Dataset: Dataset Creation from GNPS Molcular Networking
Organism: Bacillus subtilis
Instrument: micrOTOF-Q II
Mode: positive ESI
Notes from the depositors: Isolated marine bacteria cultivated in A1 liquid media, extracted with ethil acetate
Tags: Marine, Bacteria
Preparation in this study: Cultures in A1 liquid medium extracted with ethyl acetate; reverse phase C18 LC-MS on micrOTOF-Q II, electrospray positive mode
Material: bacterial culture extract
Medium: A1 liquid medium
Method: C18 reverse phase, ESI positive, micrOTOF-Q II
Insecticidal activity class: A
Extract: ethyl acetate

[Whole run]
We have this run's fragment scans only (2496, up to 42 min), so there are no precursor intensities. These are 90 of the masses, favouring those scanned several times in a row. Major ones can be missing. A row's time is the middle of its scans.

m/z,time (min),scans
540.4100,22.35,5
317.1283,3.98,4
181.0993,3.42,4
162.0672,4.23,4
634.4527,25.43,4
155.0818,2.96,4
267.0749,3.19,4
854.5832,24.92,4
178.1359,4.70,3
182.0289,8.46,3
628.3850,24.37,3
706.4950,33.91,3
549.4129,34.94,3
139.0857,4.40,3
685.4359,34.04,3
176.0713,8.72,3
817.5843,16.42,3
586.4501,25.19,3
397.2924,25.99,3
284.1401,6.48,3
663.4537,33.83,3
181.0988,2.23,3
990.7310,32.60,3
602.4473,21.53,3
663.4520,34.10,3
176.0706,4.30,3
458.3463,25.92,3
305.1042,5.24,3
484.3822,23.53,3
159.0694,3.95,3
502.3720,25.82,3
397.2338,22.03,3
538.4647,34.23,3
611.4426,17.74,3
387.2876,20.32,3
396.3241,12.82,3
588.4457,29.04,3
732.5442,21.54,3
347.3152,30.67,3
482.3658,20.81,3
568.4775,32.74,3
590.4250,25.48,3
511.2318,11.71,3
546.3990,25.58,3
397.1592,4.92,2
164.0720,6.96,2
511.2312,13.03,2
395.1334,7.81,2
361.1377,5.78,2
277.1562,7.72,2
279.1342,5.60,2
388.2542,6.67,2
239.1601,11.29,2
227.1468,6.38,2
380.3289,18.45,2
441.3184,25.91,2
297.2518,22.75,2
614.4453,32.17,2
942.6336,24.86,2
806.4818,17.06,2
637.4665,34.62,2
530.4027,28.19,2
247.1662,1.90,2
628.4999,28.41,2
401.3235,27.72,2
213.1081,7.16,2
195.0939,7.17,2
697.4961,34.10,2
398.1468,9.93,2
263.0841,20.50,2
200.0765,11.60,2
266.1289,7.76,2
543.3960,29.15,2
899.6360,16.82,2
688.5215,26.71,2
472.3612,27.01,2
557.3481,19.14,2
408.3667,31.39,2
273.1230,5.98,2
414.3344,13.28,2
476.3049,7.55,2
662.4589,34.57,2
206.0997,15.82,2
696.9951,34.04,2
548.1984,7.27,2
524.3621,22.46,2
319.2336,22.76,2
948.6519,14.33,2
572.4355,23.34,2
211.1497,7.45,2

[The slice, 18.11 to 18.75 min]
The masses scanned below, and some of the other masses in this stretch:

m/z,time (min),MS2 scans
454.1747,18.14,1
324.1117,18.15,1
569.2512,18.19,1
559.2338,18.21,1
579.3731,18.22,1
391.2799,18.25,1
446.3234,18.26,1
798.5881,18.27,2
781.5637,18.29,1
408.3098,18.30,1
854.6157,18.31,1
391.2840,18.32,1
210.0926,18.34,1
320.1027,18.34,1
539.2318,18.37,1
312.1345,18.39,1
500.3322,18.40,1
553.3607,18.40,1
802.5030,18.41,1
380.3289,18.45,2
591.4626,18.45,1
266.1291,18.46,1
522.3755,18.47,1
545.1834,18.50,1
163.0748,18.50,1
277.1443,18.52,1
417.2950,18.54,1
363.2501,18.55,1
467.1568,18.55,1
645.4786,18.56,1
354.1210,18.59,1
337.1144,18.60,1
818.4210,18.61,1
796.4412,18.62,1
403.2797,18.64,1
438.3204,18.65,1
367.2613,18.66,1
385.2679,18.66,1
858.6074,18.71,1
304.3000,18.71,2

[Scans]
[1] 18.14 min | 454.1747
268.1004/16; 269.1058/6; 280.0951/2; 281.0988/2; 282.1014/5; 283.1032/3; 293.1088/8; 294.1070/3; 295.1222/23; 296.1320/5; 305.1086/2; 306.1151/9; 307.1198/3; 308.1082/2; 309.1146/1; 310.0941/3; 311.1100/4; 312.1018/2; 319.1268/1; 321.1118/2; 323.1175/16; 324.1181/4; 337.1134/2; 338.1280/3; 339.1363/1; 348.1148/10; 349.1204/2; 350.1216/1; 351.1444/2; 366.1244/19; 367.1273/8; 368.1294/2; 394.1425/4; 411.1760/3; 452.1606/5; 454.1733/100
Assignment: Tentative composition C27H24N3O4+.
Peaks: 454.1733: C27H24N3O4+ (precursor) | 394.1425: C26H20NO3+ loss of CH4N2O | 366.1244: C23H16N3O2+ loss of C4H8O2 | 348.1148: C23H14N3O+ | 338.1280: C22H16N3O+ | 337.1134: C19H17N2O4+ | 323.1175: C22H15N2O+ | 321.1118: C20H17O4+ | 312.1018: C21H14NO2+ | 310.0941: C20H12N3O+ | 308.1082: C22H14NO+ | 305.1086: C22H13N2+ | 295.1222: C21H15N2+ | 293.1088: C21H13N2+ | 282.1014: C19H12N3+ | 280.0951: C17H14NO3+
Possible structures for C27H23N3O4 [M+H]+ (probability): 38% COC1C(O)CC2OC1(C)n1c3ccccc3c3c4c(c5c6ccccc6n2c5c31)C(O)=NC4 | 5% COC1C(O)CC2OC1(C)n1c3ccccc3c3c4c(c5c6ccccc6n2c5c31)CNC4=O | 57% other

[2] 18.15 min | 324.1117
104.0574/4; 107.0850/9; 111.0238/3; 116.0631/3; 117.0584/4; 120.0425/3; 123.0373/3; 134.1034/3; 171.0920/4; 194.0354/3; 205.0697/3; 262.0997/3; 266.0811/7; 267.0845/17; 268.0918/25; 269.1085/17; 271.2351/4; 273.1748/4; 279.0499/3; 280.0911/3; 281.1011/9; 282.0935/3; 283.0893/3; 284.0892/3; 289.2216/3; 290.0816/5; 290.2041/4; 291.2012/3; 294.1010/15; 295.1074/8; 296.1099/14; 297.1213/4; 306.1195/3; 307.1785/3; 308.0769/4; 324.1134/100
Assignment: Neutral losses: CH2O to 294.1010, C2H7N to 279.0499. Formula: undetermined. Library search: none.

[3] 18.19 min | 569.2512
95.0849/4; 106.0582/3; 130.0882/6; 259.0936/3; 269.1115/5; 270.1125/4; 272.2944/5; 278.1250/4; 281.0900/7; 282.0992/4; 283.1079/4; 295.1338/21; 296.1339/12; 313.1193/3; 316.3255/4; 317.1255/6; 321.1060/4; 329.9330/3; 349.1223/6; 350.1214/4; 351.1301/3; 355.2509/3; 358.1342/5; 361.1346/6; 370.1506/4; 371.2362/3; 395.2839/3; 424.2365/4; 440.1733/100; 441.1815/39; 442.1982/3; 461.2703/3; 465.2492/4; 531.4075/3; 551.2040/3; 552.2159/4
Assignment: Tentative composition C29H32F3N6O3+.
Possible structures for C29H31F3N6O3 [M+H]+ (probability): 12% Cc1cc(Nc2cc(C(F)(F)F)ccn2)nc(-c2ccc(N3CCCC(C(=O)N4CCCC(C(=O)O)C4)C3)nc2)c1 | 7% Cc1cc(Nc2cc(C(F)(F)F)ccn2)nc(-c2ccc(N3CCC(C(=O)N4CCC(C(=O)O)CC4)CC3)nc2)c1 | 6% Cc1cc(Nc2nccc(C(F)(F)F)n2)cc(-c2ccc(N3CCCC(C(=O)N4CCCC(C(=O)O)C4)C3)nc2)c1 | 75% other

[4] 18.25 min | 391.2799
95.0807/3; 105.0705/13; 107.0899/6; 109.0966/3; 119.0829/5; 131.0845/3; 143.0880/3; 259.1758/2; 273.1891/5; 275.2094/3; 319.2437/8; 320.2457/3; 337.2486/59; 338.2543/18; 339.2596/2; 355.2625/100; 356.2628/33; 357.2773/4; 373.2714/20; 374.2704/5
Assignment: Composition C24H39O4+; not identified further. Likely class: Steroids and steroid derivatives. Possibly formed in the source.
Peaks: 373.2714: C24H37O3+ loss of H2O | 355.2625: C24H35O2+ loss of 2 H2O | 337.2486: C24H33O+ loss of 3 H2O | 319.2437: C24H31+ | 105.0705: C8H9+

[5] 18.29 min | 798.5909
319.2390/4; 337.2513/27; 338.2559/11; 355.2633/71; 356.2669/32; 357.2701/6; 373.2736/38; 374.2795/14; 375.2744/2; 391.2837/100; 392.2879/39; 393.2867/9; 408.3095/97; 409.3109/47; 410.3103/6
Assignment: Composition C48H80NO8+; not identified further. Another ion of the same compound would help confirm this.
Peaks: 410.3103: C20H44NO7+ | 408.3095: C24H42NO4+ | 391.2837: C24H39O4+ | 373.2736: C24H37O3+ | 355.2633: C24H35O2+ | 337.2513: C24H33O+ | 319.2390: C24H31+

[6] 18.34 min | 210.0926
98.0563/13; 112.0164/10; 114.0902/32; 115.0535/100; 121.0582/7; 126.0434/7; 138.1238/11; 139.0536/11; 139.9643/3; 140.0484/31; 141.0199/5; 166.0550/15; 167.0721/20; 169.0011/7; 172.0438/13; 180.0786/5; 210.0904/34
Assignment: Tentative composition C14H12NO+.
Peaks: 210.0904: C14H12NO+ (precursor) | 180.0786: C13H10N+ loss of CH2O | 140.0484: C10H6N+ loss of C4H6O | 139.0536: C11H7+ loss of C3H5NO | 115.0535: C9H7+ loss of C5H5NO
Possible structures for C14H11NO [M+H]+ (probability): 19% 5H-dibenzo[b,f]azepin-2-ol, Oc1ccc2c(c1)C=Cc1ccccc1N2 | 81% other

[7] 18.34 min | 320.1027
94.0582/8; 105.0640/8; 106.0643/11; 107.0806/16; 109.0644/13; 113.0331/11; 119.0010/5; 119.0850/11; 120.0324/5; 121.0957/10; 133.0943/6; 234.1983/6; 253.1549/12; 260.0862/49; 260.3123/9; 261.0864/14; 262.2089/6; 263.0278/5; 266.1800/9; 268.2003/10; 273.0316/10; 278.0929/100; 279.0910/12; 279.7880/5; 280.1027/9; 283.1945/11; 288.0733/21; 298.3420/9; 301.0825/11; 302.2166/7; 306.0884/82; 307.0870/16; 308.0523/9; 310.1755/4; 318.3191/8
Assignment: Neutral losses: CH4O to 288.0733, C2H2O to 278.0929. Low-mass fragments fit 105.0640 C3H9N2O2+. Formula: undetermined. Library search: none.

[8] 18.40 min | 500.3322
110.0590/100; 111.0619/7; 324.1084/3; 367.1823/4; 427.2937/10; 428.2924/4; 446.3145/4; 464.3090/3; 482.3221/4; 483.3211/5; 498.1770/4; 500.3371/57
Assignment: Tentative composition C30H46NO5+. This scan alone may not settle the call.
Peaks: 500.3371: C30H46NO5+ (precursor) | 110.0590: C6H8NO+

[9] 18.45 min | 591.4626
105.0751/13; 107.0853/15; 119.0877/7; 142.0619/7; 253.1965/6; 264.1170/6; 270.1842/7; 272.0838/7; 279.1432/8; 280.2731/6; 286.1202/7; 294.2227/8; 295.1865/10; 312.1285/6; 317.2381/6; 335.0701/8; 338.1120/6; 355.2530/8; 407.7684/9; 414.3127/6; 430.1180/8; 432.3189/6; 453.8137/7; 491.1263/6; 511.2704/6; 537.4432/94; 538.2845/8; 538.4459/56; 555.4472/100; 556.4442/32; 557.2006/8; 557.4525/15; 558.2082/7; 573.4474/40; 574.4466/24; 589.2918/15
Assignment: Tentative composition C36H63O6+.

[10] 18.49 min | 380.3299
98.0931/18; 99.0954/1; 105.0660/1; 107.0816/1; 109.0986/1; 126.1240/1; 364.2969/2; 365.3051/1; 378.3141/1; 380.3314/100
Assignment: Tentative composition C27H42N+. This scan alone may not settle the call.

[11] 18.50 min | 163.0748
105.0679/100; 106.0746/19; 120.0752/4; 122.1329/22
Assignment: Likely formula C10H10O2 ([M+H]+, ion C10H11O2+).
Peaks: 105.0679: C8H9+ loss of C2H2O2
Possible structures for C10H10O2 [M+H]+ (probability): 11% Isosafrole, CC=Cc1ccc2c(c1)OCO2 | 4% Safrole, C=CCc1ccc2c(c1)OCO2 | 85% other

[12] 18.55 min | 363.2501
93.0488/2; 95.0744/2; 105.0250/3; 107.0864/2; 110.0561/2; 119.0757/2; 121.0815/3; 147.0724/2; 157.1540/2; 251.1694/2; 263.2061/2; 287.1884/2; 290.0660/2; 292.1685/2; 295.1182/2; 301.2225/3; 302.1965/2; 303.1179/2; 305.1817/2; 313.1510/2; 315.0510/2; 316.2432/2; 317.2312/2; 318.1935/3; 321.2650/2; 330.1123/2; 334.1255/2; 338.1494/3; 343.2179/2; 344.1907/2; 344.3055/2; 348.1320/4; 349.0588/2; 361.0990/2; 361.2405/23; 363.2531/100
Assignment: Neutral losses: C2H7N to 318.1935. Low-mass fragments fit 107.0864 C8H11+. Formula: undetermined. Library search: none.

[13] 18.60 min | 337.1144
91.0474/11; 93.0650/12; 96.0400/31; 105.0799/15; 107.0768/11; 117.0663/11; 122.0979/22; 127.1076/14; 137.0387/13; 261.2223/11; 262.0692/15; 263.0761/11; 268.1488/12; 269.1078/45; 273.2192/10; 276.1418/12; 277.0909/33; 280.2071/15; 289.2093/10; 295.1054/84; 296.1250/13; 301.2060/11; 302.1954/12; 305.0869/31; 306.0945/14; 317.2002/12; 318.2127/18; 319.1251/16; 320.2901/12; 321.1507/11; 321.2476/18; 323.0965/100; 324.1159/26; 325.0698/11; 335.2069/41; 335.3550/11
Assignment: Neutral losses: CH4O to 305.0869, C2H4O2 to 277.0909. Formula: undetermined. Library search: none.

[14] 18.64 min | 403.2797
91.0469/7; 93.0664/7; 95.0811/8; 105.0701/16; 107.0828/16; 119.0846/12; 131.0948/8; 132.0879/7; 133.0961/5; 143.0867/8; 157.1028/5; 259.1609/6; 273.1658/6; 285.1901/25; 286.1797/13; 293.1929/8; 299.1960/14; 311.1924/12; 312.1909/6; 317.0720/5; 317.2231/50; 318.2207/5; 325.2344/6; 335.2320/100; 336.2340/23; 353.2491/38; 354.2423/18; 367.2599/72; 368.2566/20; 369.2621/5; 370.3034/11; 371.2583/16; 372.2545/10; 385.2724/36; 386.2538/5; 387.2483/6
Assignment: Tentative composition C25H39O4+. This scan alone may not settle the call.
Peaks: 387.2483: C24H35O4+ loss of CH4 | 385.2724: C25H37O3+ loss of H2O | 371.2583: C24H35O3+ loss of CH4O | 367.2599: C25H35O2+ loss of 2 H2O | 353.2491: C24H33O2+ | 335.2320: C24H31O+ | 325.2344: C19H33O4+ loss of C6H6 | 317.2231: C24H29+ | 299.1960: C20H27O2+ | 143.0867: C11H11+ | 119.0846: C9H11+ | 105.0701: C8H9+

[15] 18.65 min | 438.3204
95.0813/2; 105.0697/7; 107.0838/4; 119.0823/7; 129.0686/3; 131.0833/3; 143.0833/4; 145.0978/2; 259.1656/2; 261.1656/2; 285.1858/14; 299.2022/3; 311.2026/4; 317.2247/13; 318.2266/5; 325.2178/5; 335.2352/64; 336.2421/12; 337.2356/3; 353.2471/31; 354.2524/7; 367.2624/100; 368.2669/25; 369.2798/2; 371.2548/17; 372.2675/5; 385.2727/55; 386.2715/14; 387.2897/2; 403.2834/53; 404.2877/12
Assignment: Likely formula C25H40O5 ([M+NH4]+, ion C25H44NO5+). Likely class: Steroids and steroid derivatives.
Peaks: 403.2834: C25H39O4+ loss of H2O + NH3 | 386.2715: C24H36NO3+ | 385.2727: C25H37O3+ loss of 2 H2O + NH3 | 371.2548: C24H35O3+ | 367.2624: C25H35O2+ | 353.2471: C24H33O2+ | 335.2352: C24H31O+ | 325.2178: C22H29O2+ | 107.0838: C8H11+ | 105.0697: C8H9+
Possible structures for C25H40O5 [M+NH4]+ (probability): 43% COC(=O)CCC(C)C1CCC2C3C(=O)CC4CC(O)CCC4(C)C3CC(O)C12C | 57% other

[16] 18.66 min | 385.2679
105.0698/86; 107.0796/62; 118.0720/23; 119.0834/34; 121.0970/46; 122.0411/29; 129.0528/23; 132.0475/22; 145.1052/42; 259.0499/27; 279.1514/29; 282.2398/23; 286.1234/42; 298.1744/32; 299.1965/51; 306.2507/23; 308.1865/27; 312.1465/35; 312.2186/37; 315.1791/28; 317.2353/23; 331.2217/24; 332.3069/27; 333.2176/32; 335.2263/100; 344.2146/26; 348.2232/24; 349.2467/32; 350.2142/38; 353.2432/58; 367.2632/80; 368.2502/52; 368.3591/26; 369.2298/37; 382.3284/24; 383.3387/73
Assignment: Neutral losses: 2 H2O to 349.2467. Low-mass fragments fit 107.0796 C3H11N2O2+. Formula: undetermined. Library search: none.

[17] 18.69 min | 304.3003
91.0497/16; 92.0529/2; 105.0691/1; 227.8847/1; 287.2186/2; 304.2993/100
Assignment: Composition C21H38N+; not identified further. This scan alone may not settle the call.

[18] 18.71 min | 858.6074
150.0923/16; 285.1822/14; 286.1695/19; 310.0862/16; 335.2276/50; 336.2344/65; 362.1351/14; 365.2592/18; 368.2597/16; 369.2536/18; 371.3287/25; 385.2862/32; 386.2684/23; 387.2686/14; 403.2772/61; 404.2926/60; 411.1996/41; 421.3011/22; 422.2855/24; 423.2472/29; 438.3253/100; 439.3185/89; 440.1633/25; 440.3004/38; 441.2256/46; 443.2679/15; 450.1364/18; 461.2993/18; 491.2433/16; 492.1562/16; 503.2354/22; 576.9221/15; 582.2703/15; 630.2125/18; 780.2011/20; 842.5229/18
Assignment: Elutes with scan 15, and the two masses fit one molecule, C25H40O5, as [M+NH4]+ there and [2M+NH4]+ here. That would make the ion C50H84NO10+.
Peaks: 461.2993: C31H41O3+ | 443.2679: C34H35+ | 441.2256: C26H33O6+ | 440.3004: C24H42NO6+ | 439.3185: C29H43O3+ | 423.2472: C27H35O4+ | 411.1996: C21H31O8+ | 404.2926: C28H38NO+ | 386.2684: C24H36NO3+ | 385.2862: C29H37+ | 371.3287: C26H43O+ | 369.2536: C28H33+ | 362.1351: C22H20NO4+ | 310.0862: C21H12NO2+ | 285.1822: C19H25O2+ | 150.0923: C9H12NO+

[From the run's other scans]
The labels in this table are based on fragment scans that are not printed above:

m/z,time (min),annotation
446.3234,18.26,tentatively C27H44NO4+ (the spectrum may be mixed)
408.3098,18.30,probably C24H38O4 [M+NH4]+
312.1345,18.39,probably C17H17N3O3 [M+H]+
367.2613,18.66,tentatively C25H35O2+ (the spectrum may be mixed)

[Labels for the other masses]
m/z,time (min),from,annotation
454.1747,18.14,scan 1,tentatively C27H24N3O4+
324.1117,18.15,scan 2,unknown
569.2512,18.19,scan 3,tentatively C29H32F3N6O3+
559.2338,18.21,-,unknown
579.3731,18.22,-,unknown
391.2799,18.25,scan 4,C24H39O4+
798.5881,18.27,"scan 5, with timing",probably [2M+NH4]+ of the molecule that gives 408.3098 (C24H38O4)
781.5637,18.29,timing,probably [2M+H]+ of the molecule that gives 408.3098 (C24H38O4)
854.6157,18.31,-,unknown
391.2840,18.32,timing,probably [M+H]+ of the molecule that gives 408.3098 (C24H38O4)
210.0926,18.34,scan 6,tentatively C14H12NO+
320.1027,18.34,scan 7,unknown
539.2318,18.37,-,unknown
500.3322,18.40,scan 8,tentatively C30H46NO5+
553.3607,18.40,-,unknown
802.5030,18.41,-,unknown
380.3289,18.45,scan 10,tentatively C27H42N+
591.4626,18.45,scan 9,tentatively C36H63O6+
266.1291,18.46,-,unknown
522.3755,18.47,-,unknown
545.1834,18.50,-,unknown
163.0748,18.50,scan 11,probably C10H10O2 [M+H]+
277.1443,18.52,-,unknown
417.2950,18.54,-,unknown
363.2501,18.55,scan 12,unknown
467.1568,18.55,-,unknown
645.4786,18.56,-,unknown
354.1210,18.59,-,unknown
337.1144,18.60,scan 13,unknown
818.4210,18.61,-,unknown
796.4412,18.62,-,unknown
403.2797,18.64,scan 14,tentatively C25H39O4+
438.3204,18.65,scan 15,probably C25H40O5 [M+NH4]+
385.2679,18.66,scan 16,unknown
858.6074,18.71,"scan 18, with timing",probably [2M+NH4]+ of the molecule that gives 438.3204 (C25H40O5)
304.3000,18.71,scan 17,probably C21H38N+

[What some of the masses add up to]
- At 18.30 min, 4 masses probably come from one molecule, C24H38O4: 408.3098 [M+NH4]+, 391.2840 [M+H]+, 781.5637 [2M+H]+ and 798.5881 [2M+NH4]+.
- At 18.65 min, 2 masses probably come from one molecule, C25H40O5: 438.3204 [M+NH4]+ and 858.6074 [2M+NH4]+.